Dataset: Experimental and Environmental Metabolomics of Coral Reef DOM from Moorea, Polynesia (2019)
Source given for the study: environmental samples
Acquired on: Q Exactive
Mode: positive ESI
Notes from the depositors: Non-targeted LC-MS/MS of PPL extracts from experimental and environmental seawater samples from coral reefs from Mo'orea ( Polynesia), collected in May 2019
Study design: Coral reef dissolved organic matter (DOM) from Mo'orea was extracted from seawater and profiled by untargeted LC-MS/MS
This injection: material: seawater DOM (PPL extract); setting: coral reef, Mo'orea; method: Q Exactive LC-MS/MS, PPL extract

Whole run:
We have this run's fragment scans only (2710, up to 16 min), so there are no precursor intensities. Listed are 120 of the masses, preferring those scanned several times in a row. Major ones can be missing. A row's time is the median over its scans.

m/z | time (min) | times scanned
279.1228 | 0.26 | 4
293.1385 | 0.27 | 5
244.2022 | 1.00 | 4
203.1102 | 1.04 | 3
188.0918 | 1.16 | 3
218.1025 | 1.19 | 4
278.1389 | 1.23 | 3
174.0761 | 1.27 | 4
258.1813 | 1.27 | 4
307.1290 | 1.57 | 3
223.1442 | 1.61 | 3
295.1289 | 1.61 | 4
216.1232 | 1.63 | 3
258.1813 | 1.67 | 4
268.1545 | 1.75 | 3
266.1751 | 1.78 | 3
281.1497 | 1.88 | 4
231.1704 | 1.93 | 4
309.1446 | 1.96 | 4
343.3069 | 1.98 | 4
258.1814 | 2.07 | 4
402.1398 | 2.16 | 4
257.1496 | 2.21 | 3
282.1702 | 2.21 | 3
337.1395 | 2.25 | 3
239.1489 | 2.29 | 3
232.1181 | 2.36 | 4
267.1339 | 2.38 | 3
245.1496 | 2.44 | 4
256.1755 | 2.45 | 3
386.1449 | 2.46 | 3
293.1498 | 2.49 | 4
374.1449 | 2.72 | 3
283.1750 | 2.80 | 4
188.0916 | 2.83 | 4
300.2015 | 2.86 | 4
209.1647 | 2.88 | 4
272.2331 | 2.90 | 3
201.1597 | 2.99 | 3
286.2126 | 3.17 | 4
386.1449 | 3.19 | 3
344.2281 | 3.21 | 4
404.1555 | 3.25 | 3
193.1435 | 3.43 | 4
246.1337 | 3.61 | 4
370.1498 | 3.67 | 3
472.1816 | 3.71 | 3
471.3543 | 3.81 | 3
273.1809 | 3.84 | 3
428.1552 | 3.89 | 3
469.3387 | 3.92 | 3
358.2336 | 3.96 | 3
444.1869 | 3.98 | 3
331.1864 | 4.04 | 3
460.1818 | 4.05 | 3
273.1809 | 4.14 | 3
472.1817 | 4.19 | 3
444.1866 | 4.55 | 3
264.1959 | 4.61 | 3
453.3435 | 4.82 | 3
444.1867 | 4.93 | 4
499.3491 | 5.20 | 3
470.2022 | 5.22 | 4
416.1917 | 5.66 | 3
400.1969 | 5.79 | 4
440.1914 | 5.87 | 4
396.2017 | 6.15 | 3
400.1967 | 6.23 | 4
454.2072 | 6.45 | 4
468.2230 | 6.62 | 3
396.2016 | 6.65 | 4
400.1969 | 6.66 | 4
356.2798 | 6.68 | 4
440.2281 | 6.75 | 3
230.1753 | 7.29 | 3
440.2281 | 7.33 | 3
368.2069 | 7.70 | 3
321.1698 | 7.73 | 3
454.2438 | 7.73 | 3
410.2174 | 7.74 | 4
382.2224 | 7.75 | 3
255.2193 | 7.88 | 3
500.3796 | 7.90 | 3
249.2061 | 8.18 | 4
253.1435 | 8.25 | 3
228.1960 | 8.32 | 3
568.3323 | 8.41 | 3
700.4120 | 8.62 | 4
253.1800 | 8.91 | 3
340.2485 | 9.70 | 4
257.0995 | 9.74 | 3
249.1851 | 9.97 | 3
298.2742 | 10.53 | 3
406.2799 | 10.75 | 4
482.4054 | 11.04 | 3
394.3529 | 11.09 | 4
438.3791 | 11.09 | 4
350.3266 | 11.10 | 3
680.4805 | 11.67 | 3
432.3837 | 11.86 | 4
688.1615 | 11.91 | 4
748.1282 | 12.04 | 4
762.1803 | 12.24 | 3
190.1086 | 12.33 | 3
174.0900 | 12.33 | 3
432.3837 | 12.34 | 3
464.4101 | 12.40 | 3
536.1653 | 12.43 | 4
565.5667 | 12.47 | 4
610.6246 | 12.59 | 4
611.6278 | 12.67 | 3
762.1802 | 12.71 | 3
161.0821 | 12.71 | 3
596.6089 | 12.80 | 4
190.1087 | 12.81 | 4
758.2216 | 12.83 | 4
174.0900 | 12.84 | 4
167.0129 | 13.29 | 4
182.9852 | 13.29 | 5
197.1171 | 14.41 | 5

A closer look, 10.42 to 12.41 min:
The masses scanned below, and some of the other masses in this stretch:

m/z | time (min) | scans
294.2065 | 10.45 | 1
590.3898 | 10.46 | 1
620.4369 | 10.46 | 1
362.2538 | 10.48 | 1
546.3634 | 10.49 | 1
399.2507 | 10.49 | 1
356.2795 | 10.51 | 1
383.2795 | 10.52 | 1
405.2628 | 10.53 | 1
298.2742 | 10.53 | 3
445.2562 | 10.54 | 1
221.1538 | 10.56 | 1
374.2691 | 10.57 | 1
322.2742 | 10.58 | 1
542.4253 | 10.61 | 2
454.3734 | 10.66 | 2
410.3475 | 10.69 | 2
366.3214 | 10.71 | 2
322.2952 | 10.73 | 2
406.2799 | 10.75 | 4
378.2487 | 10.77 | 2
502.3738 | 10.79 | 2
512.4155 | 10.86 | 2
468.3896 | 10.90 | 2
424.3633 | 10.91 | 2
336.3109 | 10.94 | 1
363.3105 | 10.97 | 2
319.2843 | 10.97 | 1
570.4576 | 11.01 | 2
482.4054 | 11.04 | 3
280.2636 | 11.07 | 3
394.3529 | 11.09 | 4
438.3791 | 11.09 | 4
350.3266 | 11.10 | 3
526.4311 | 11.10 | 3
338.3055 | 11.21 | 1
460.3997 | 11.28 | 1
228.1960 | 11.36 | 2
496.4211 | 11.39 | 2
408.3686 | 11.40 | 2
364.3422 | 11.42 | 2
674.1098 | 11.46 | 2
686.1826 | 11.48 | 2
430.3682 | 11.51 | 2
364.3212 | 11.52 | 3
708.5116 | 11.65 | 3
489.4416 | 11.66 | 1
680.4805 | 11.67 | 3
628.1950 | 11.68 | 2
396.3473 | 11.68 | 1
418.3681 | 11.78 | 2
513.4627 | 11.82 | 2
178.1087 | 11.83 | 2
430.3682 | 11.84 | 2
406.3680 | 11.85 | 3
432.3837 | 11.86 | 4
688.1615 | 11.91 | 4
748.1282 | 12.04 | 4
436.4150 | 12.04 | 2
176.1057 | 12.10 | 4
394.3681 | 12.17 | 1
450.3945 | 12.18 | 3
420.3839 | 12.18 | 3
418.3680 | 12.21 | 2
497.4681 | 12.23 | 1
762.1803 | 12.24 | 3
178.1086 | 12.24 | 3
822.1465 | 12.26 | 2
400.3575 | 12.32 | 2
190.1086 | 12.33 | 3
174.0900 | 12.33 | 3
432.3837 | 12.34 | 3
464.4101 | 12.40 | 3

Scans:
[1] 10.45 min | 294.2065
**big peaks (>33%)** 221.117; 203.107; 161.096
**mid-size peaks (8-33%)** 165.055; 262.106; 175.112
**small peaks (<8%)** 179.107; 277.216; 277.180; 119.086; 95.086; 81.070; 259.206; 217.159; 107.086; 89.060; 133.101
The ion is C17H28NO3+. Confidence 1.00.
Fragment ions: m/z 161.096 C11H13O+; m/z 165.055 C9H9O3+; m/z 175.112 C12H15O+; m/z 179.107 C11H15O2+; m/z 221.117 C13H17O3+ loss of C4H11N

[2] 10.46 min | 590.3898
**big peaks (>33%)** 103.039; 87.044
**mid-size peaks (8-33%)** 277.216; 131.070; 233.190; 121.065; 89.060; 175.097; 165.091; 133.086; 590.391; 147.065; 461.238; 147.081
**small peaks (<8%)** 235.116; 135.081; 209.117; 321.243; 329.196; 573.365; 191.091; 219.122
C30H56NO10+; most likely C30H52O10 as [M+NH4]+. No structure assigned. Confidence 0.99. Class: Benzene and substituted derivatives.
Possible structures for C30H52O10 [M+NH4]+ (probability): CC(C)(C)CC(C)(C)c1ccc(OCCOCCOCCOCCOCCOCCOCCOCC(=O)O)cc1 (in silico), p=18%; CCCCCCCCc1ccc(OCCOCCOCCOCCOCCOCCOCCOCC(=O)O)cc1, p=7%; other, p=75%
Fragment ions: m/z 87.044 C4H7O2+; m/z 89.060 C4H9O2+; m/z 103.039 C4H7O3+; m/z 121.065 C8H9O+; m/z 131.070 C6H11O3+; m/z 133.086 C6H13O3+; m/z 135.081 C9H11O+; m/z 147.065 C6H11O4+; m/z 147.081 C10H11O+; m/z 165.091 C10H13O2+; m/z 175.097 C8H15O4+; m/z 191.091 C8H15O5+; m/z 209.117 C12H17O3+; m/z 219.122 C10H19O5+; m/z 233.190 C16H25O+; m/z 277.216 C18H29O2+; m/z 321.243 C20H33O3+; m/z 329.196 C17H29O6+; m/z 461.238 C22H37O10+; m/z 573.365 C30H53O10+ loss of NH3; m/z 590.391 C30H56NO10+ (precursor)

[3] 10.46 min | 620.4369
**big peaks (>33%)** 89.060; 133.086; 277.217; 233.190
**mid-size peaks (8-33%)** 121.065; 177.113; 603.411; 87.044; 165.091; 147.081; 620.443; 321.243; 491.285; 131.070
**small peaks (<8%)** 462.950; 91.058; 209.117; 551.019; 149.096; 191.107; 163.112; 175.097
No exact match. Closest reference: Nonoxynol-9, CCCCCCCCCc1ccc(OCCOCCOCCOCCOCCOCCOCCOCCOCCO)cc1 ([M+NH4]+ 634.4525), shifted by -14.0157 (-CH2). Formula C32H58O10, [M+NH4]+. Most simply one CH2 fewer (demethylated form or lower homolog), position undetermined. The link is tentative.
Fragment ions: m/z 87.044 C4H7O2+; m/z 89.060 C4H9O2+; m/z 121.065 C8H9O+; m/z 131.070 C6H11O3+; m/z 133.086 C6H13O3+; m/z 147.081 C10H11O+; m/z 149.096 C10H13O+; m/z 163.112 C11H15O+; m/z 165.091 C10H13O2+; m/z 175.097 C8H15O4+; m/z 177.113 C8H17O4+; m/z 191.107 C12H15O2+; m/z 209.117 C12H17O3+; m/z 233.190 C16H25O+; m/z 277.217 C18H29O2+; m/z 321.243 C20H33O3+; m/z 491.285 C24H43O10+; m/z 603.411 C32H59O10+ loss of NH3; m/z 620.443 C32H62NO10+ (precursor)

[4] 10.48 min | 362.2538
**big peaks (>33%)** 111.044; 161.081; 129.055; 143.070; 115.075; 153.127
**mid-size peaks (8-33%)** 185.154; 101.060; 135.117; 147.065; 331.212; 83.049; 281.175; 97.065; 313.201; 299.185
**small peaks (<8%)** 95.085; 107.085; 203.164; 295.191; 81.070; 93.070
The ion is C18H36NO6+. Confidence 1.00. Class: Fatty Acyls.
Fragment ions: m/z 83.049 C5H7O+; m/z 95.085 C7H11+; m/z 97.065 C6H9O+; m/z 101.060 C5H9O2+; m/z 107.085 C8H11+; m/z 111.044 C6H7O2+; m/z 115.075 C6H11O2+; m/z 129.055 C6H9O3+; m/z 135.117 C10H15+; m/z 143.070 C7H11O3+; m/z 147.065 C6H11O4+; m/z 153.127 C10H17O+; m/z 161.081 C7H13O4+; m/z 185.154 C11H21O2+; m/z 203.164 C11H23O3+; m/z 281.175 C16H25O4+; m/z 295.191 C17H27O4+; m/z 299.185 C16H27O5+; m/z 313.201 C17H29O5+; m/z 331.212 C17H31O6+ loss of CH5N

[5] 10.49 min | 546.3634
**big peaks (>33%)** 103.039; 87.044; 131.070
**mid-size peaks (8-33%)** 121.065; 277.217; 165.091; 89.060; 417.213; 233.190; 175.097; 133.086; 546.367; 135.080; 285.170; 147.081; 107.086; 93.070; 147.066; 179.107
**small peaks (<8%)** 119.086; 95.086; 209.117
C28H52NO9+; most likely C28H48O9 as [M+NH4]+. No structure assigned. Confidence 0.98. Class: Benzene and substituted derivatives.
Possible structures for C28H48O9 [M+NH4]+ (probability): CC(C)(C)CC(C)(C)c1ccc(OCCOCCOCCOCCOCCOCCOCC(=O)O)cc1 (in silico), p=22%; CCCCCCCCc1ccc(OCCOCCOCCOCCOCCOCCOCC(=O)O)cc1, p=6%; other, p=72%
Fragment ions: m/z 87.044 C4H7O2+; m/z 89.060 C4H9O2+; m/z 93.070 C7H9+; m/z 95.086 C7H11+; m/z 103.039 C4H7O3+; m/z 107.086 C8H11+; m/z 119.086 C9H11+; m/z 121.065 C8H9O+; m/z 131.070 C6H11O3+; m/z 133.086 C6H13O3+; m/z 135.080 C9H11O+; m/z 147.066 C6H11O4+; m/z 147.081 C10H11O+; m/z 165.091 C10H13O2+; m/z 175.097 C8H15O4+; m/z 179.107 C11H15O2+; m/z 209.117 C12H17O3+; m/z 233.190 C16H25O+; m/z 277.217 C18H29O2+; m/z 285.170 C15H25O5+; m/z 417.213 C20H33O9+; m/z 546.367 C28H52NO9+ (precursor)

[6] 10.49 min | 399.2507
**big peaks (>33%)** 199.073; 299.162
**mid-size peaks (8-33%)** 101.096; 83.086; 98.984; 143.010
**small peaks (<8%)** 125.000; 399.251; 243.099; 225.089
Tri(butoxyethyl)phosphate, C18H39O7P, [M+H]+, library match (level 2). SMILES CCCCOCCOP(=O)(OCCOCCCC)OCCOCCCC. (Organic acids and derivatives > Organic phosphoric acids and derivatives).
Fragment ions: m/z 83.086 C6H11+; m/z 98.984 H4O4P+; m/z 101.096 C6H13O+ (*CCOCCCC); m/z 125.000 C2H6O4P+; m/z 143.010 C2H8O5P+; m/z 199.073 C6H16O5P+; m/z 225.089 C8H18O5P+; m/z 243.099 C8H20O6P+; m/z 299.162 C12H28O6P+ (*OP(=O)(OCCOCCCC)OCCOCCCC); m/z 399.251 C18H40O7P+ (precursor)

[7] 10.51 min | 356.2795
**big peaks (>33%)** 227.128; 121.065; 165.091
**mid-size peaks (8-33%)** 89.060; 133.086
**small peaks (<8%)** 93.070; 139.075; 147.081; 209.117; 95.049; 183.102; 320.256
The ion is C20H38NO4+. Confidence 1.00. Class: Benzene and substituted derivatives.
Fragment ions: m/z 93.070 C7H9+; m/z 121.065 C8H9O+; m/z 139.075 C8H11O2+; m/z 165.091 C10H13O2+; m/z 227.128 C12H19O4+

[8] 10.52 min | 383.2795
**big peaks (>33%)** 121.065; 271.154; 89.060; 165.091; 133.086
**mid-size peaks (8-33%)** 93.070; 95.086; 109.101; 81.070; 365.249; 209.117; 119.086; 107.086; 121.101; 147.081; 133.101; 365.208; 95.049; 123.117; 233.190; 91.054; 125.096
[M+H]+ of C22H38O5; a weak lead is Triton X-45(n=4), CC(C)(C)CC(C)(C)c1ccc(OCCOCCOCCOCCO)cc1 or something close to it. Confidence 0.51.
Possible structures for C22H38O5 [M+H]+ (probability): Triton X-45(n=4), CC(C)(C)CC(C)(C)c1ccc(OCCOCCOCCOCCO)cc1, p=29%; other, p=71%
Fragment ions: m/z 81.070 C6H9+; m/z 91.054 C7H7+; m/z 93.070 C7H9+; m/z 95.049 C6H7O+; m/z 95.086 C7H11+; m/z 107.086 C8H11+; m/z 109.101 C8H13+; m/z 119.086 C9H11+; m/z 121.065 C8H9O+; m/z 121.101 C9H13+; m/z 123.117 C9H15+; m/z 125.096 C8H13O+; m/z 133.101 C10H13+; m/z 147.081 C10H11O+; m/z 165.091 C10H13O2+; m/z 209.117 C12H17O3+; m/z 233.190 C16H25O+; m/z 271.154 C14H23O5+

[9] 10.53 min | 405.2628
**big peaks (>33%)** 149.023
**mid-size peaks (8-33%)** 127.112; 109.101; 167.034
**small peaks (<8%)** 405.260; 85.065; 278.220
Elutes with scan 8, and together they fit one molecule, C22H38O5, as [M+H]+ there and [M+Na]+ here. Going by this scan only: C24H37O5+; most likely C24H36O5 as [M+H]+. No structure assigned. Confidence 0.98. Class: Benzene and substituted derivatives.
Possible structures for C24H36O5 [M+H]+ (probability): 2-O-octanoyl 1-O-octyl benzene-1,2-dicarboxylate, CCCCCCCCOC(=O)c1ccccc1C(=O)OC(=O)CCCCCCC, p=7%; CCCCC(CC)COC(=O)c1ccccc1C(=O)OCC(CC)CCC(C)=O (in silico), p=5%; CCCCCCCCOC(=O)c1ccccc1C(=O)OCCCCCCCC=O (in silico), p=3%; other, p=85%
Fragment ions: m/z 109.101 C8H13+; m/z 127.112 C8H15O+; m/z 149.023 C8H5O3+; m/z 167.034 C8H7O4+; m/z 405.260 C24H37O5+ (precursor)

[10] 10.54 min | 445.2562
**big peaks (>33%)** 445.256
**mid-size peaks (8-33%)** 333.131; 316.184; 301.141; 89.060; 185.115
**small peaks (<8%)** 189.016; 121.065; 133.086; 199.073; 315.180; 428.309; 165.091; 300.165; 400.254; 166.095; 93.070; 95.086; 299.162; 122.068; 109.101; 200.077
C24H38NaO6+; most likely C24H38O6 as [M+Na]+. No structure assigned. Confidence 0.74.
Fragment ions: m/z 93.070 C7H9+; m/z 95.086 C7H11+; m/z 109.101 C8H13+; m/z 121.065 C8H9O+; m/z 165.091 C10H13O2+; m/z 185.115 C8H18NaO3+; m/z 189.016 C8H6NaO4+; m/z 199.073 C11H12NaO2+; m/z 299.162 C17H24NaO3+; m/z 301.141 C16H22NaO4+; m/z 315.180 C16H27O6+; m/z 333.131 C16H22NaO6+; m/z 445.256 C24H38NaO6+ (precursor)

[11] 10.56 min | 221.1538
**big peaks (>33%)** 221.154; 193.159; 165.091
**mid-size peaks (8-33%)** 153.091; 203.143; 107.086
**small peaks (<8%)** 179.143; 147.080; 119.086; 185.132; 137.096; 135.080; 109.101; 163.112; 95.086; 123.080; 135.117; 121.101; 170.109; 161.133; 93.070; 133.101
The ion is C14H21O2+. Confidence 1.00.
Fragment ions: m/z 93.070 C7H9+; m/z 95.086 C7H11+; m/z 107.086 C8H11+; m/z 109.101 C8H13+; m/z 119.086 C9H11+; m/z 121.101 C9H13+; m/z 123.080 C8H11O+ loss of C6H10O; m/z 133.101 C10H13+ loss of C4H8O2; m/z 135.080 C9H11O+ loss of C5H10O; m/z 135.117 C10H15+ loss of C4H6O2; m/z 137.096 C9H13O+ loss of C5H8O; m/z 147.080 C10H11O+ loss of C4H10O; m/z 153.091 C9H13O2+ loss of C5H8; m/z 161.133 C12H17+ loss of C2H4O2; m/z 163.112 C11H15O+ loss of C3H6O; m/z 165.091 C10H13O2+ loss of C4H8; m/z 179.143 C12H19O+ loss of C2H2O; m/z 185.132 C14H17+ loss of 2 H2O; m/z 193.159 C13H21O+ loss of CO; m/z 203.143 C14H19O+ loss of H2O; m/z 221.154 C14H21O2+ (precursor)

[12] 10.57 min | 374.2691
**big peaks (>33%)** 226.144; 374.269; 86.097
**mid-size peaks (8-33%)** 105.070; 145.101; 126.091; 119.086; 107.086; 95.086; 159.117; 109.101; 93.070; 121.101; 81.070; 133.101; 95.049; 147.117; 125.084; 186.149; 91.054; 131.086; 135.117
The ion is C23H36NO3+. Confidence 1.00.
Fragment ions: m/z 81.070 C6H9+; m/z 86.097 C5H12N+; m/z 91.054 C7H7+; m/z 93.070 C7H9+; m/z 95.049 C6H7O+; m/z 95.086 C7H11+; m/z 105.070 C8H9+; m/z 107.086 C8H11+; m/z 109.101 C8H13+; m/z 119.086 C9H11+; m/z 121.101 C9H13+; m/z 126.091 C7H12NO+; m/z 131.086 C10H11+; m/z 133.101 C10H13+; m/z 135.117 C10H15+; m/z 145.101 C11H13+; m/z 147.117 C11H15+; m/z 159.117 C12H15+; m/z 186.149 C10H20NO2+; m/z 226.144 C12H20NO3+; m/z 374.269 C23H36NO3+ (precursor)

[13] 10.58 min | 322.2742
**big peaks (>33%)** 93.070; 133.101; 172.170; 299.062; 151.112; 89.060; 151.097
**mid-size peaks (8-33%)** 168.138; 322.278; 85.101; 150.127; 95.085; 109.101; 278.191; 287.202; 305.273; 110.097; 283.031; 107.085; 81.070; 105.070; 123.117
The ion is C20H36NO2+. Confidence 0.99.
Fragment ions: m/z 81.070 C6H9+; m/z 85.101 C6H13+; m/z 93.070 C7H9+; m/z 95.085 C7H11+; m/z 105.070 C8H9+; m/z 107.085 C8H11+; m/z 109.101 C8H13+; m/z 110.097 C7H12N+; m/z 123.117 C9H15+; m/z 133.101 C10H13+; m/z 150.127 C10H16N+; m/z 151.112 C10H15O+; m/z 168.138 C10H18NO+; m/z 172.170 C10H22NO+; m/z 322.278 C20H36NO2+ (precursor)

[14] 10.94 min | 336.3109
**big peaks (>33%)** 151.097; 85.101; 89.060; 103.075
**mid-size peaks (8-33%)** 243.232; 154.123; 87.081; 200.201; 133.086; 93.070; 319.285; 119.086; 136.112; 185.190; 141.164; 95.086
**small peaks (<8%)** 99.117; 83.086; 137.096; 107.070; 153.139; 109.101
The ion is C18H42NO4+. Confidence 0.99.
Fragment ions: m/z 83.086 C6H11+; m/z 85.101 C6H13+; m/z 87.081 C5H11O+; m/z 93.070 C7H9+; m/z 95.086 C7H11+; m/z 99.117 C7H15+; m/z 103.075 C5H11O2+; m/z 107.070 C4H11O3+; m/z 109.101 C8H13+; m/z 119.086 C9H11+; m/z 137.096 C9H13O+; m/z 141.164 C10H21+; m/z 151.097 C6H15O4+; m/z 154.123 C9H16NO+; m/z 243.232 C15H31O2+; m/z 319.285 C18H39O4+ loss of NH3

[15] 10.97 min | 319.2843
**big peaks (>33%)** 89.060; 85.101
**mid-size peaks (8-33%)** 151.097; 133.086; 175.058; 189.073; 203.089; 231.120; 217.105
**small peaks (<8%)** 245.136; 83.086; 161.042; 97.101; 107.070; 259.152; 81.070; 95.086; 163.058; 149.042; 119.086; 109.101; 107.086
Likely Triethylene Glycol Monododecyl Ether, CCCCCCCCCCCCOCCOCCOCCO or a close isomer (C18H38O4, [M+H]+). Confidence 0.76. Class: Organooxygen compounds.
Fragment ions: m/z 81.070 C6H9+; m/z 83.086 C6H11+; m/z 85.101 C6H13+; m/z 97.101 C7H13+; m/z 107.070 C4H11O3+; m/z 151.097 C6H15O4+

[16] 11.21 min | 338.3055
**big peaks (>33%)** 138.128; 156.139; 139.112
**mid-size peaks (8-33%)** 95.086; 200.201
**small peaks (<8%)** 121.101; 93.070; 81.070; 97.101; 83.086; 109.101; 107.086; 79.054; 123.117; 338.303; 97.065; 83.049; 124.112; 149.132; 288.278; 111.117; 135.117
The ion is C21H40NO2+. Confidence 0.96.
Fragment ions: m/z 81.070 C6H9+; m/z 83.086 C6H11+; m/z 93.070 C7H9+; m/z 95.086 C7H11+; m/z 97.101 C7H13+; m/z 107.086 C8H11+; m/z 109.101 C8H13+; m/z 121.101 C9H13+; m/z 138.128 C9H16N+; m/z 139.112 C9H15O+; m/z 156.139 C9H18NO+; m/z 200.201 C12H26NO+; m/z 338.303 C21H40NO2+ (precursor)

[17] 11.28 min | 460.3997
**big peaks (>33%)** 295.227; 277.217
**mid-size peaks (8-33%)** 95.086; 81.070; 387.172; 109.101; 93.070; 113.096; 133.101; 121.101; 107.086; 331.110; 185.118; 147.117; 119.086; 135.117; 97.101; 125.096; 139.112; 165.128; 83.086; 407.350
Best ion formula, uncertain: C26H54NO5+. This ion alone may not settle the call. Confidence 0.57.
Fragment ions: m/z 81.070 C6H9+; m/z 83.086 C6H11+; m/z 93.070 C7H9+; m/z 95.086 C7H11+; m/z 97.101 C7H13+; m/z 107.086 C8H11+; m/z 109.101 C8H13+; m/z 113.096 C7H13O+; m/z 119.086 C9H11+; m/z 121.101 C9H13+; m/z 125.096 C8H13O+; m/z 133.101 C10H13+; m/z 135.117 C10H15+; m/z 139.112 C9H15O+; m/z 147.117 C11H15+; m/z 165.128 C11H17O+; m/z 185.118 C10H17O3+

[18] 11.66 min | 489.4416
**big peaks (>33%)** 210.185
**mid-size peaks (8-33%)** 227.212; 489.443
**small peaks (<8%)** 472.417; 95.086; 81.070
C31H57N2O2+; most likely C31H56N2O2 as [M+H]+. No structure assigned. Confidence 0.71.
Fragment ions: m/z 210.185 C13H24NO+; m/z 227.212 C13H27N2O+; m/z 472.417 C31H54NO2+ loss of NH3; m/z 489.443 C31H57N2O2+ (precursor)

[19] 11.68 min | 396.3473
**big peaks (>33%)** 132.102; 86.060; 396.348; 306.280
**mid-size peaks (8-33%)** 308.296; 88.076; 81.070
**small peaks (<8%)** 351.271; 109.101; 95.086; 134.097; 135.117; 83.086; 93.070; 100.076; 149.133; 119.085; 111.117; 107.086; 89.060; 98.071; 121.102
The ion is C24H46NO3+. Confidence 1.00. Class: Carboxylic acids and derivatives.
Fragment ions: m/z 81.070 C6H9+; m/z 83.086 C6H11+; m/z 86.060 C4H8NO+; m/z 88.076 C4H10NO+; m/z 95.086 C7H11+; m/z 109.101 C8H13+; m/z 132.102 C6H14NO2+; m/z 134.097 C9H12N+; m/z 135.117 C10H15+; m/z 306.280 C20H36NO+ loss of C4H10O2; m/z 308.296 C20H38NO+ loss of C4H8O2; m/z 396.348 C24H46NO3+ (precursor)

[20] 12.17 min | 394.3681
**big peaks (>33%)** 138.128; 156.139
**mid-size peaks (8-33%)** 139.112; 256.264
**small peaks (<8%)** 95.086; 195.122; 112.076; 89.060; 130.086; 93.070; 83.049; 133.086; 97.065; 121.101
The ion is C25H48NO2+. Confidence 0.98.
Fragment ions: m/z 95.086 C7H11+; m/z 112.076 C6H10NO+; m/z 138.128 C9H16N+; m/z 139.112 C9H15O+; m/z 156.139 C9H18NO+; m/z 256.264 C16H34NO+

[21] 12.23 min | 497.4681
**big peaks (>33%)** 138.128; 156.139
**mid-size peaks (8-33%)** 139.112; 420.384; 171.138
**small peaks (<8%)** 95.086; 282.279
Formula C30H60N2O3 ([M+H]+), rings plus double bonds: 2. No structure assigned.
Fragment ions: m/z 138.128 C9H16N+; m/z 139.112 C9H15O+; m/z 156.139 C9H18NO+; m/z 171.138 C10H19O2+; m/z 420.384 C27H50NO2+

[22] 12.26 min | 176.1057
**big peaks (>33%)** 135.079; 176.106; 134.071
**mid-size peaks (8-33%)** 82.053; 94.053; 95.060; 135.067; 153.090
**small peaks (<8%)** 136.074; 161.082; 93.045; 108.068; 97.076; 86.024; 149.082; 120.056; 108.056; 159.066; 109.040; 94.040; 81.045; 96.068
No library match. No confident formula. Small ions: 161.082 C8H9N4+, 149.082 C7H9N4+, 135.067 C6H7N4+, 134.071 C7H8N3+.

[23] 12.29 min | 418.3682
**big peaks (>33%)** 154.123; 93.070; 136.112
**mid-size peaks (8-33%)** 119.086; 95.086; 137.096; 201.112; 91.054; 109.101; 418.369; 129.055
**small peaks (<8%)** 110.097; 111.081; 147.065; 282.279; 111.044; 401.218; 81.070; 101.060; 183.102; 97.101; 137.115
Best ion formula, uncertain: C27H48NO2+. Confidence 0.60.
Fragment ions: m/z 81.070 C6H9+; m/z 91.054 C7H7+; m/z 93.070 C7H9+; m/z 95.086 C7H11+; m/z 101.060 C5H9O2+; m/z 109.101 C8H13+; m/z 110.097 C7H12N+; m/z 111.044 C6H7O2+; m/z 111.081 C7H11O+; m/z 119.086 C9H11+; m/z 136.112 C9H14N+; m/z 137.096 C9H13O+; m/z 154.123 C9H16NO+; m/z 282.279 C18H36NO+; m/z 418.369 C27H48NO2+ (precursor)

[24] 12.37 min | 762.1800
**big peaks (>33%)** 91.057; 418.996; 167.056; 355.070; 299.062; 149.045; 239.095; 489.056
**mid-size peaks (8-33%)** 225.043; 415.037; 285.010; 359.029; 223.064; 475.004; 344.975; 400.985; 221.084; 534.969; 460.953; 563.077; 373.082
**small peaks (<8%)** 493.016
Likely siloxane background ion. Confidence 0.95.

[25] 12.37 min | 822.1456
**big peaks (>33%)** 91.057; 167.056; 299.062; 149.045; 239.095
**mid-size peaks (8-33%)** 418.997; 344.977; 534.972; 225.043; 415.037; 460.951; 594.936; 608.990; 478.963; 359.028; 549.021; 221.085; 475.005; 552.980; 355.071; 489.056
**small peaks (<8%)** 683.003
Likely siloxane background ion. This scan alone may not settle the call. Confidence 0.93.

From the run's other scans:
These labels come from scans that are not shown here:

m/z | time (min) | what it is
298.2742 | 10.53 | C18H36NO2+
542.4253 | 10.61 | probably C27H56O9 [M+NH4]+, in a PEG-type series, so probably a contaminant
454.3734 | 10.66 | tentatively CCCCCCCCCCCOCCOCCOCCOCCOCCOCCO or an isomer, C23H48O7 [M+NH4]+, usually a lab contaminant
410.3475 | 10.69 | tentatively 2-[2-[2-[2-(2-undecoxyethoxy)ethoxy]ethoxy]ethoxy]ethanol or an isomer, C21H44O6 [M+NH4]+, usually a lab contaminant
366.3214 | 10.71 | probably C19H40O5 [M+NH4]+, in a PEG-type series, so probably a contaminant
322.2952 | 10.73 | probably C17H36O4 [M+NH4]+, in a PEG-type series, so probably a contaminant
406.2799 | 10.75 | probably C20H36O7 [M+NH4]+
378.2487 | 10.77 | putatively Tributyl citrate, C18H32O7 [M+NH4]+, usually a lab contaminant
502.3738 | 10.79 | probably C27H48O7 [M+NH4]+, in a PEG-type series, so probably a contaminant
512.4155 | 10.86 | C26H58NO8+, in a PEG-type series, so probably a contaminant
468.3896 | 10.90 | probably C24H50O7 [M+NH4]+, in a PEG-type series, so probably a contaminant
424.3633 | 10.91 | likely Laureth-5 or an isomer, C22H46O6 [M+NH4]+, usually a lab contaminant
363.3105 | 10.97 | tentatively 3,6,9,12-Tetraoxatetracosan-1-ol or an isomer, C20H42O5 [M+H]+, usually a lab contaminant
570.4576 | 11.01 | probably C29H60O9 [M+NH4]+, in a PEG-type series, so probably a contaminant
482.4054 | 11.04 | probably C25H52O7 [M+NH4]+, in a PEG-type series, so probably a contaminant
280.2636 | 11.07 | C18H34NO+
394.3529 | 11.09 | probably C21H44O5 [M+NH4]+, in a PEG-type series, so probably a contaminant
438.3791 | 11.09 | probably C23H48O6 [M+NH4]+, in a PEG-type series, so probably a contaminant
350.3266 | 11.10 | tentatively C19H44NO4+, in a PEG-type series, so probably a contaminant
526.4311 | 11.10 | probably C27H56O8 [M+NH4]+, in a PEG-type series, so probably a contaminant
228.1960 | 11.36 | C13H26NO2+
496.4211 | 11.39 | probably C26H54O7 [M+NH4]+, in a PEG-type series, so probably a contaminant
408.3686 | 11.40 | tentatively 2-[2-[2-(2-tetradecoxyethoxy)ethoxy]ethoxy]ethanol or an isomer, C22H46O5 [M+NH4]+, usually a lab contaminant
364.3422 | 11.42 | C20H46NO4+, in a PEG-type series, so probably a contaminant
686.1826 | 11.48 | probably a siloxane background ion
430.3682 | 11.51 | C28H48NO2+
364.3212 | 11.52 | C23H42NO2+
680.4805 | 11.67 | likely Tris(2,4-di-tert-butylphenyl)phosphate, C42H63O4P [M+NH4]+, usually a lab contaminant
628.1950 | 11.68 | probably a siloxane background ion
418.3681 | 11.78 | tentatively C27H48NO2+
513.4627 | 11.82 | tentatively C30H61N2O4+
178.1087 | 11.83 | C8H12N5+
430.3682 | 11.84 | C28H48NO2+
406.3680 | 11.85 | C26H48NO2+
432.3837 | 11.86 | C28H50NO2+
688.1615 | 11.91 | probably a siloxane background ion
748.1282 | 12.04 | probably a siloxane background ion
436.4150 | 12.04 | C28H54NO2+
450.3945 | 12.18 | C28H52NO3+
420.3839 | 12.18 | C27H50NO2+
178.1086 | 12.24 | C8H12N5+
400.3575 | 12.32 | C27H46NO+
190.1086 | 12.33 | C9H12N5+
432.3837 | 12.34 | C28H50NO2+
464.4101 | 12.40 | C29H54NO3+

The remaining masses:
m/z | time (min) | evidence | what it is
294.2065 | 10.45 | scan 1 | C17H28NO3+
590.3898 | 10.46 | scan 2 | probably C30H52O10 [M+NH4]+
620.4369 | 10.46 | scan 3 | probably C32H58O10 [M+NH4]+, in a PEG-type series, so probably a contaminant
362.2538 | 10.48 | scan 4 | C18H36NO6+
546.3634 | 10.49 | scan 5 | probably C28H48O9 [M+NH4]+
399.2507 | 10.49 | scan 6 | putatively Tri(butoxyethyl)phosphate, C18H39O7P [M+H]+, usually a lab contaminant
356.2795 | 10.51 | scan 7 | C20H38NO4+, in a PEG-type series, so probably a contaminant
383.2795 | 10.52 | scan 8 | tentatively Triton X-45(n=4) or an isomer, C22H38O5 [M+H]+, usually a lab contaminant
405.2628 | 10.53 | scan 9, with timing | probably C24H36O5 [M+H]+, though it may just be [M+Na]+ of the molecule that gives 383.2795 (tentatively Triton X-45(n=4) or an isomer), usually a lab contaminant
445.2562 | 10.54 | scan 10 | probably C24H38O6 [M+Na]+
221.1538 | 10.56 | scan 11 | C14H21O2+
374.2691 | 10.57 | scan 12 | C23H36NO3+
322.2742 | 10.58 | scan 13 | C20H36NO2+
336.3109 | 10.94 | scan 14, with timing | probably [M+NH4]+ of the molecule that gives 319.2843 (likely Triethylene Glycol Monododecyl Ether or an isomer), usually a lab contaminant
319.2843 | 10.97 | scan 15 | likely Triethylene Glycol Monododecyl Ether or an isomer, C18H38O4 [M+H]+, usually a lab contaminant
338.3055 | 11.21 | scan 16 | C21H40NO2+
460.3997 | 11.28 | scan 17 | tentatively C26H54NO5+
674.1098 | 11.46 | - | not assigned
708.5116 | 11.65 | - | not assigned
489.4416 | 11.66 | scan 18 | probably C31H56N2O2 [M+H]+
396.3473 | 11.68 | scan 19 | C24H46NO3+
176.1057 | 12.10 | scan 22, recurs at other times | not assigned (perhaps background, or a peak's tail)
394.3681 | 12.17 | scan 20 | C25H48NO2+
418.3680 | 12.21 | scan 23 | tentatively C27H48NO2+
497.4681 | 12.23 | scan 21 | probably C30H60N2O3 [M+H]+
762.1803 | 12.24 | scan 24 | probably a siloxane background ion
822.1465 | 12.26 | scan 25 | probably a siloxane background ion
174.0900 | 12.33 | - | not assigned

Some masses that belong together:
- At 10.97 min, 2 masses probably come from one molecule, likely Triethylene Glycol Monododecyl Ether or an isomer (C18H38O4), usually a lab contaminant: 319.2843 [M+H]+ and 336.3109 [M+NH4]+.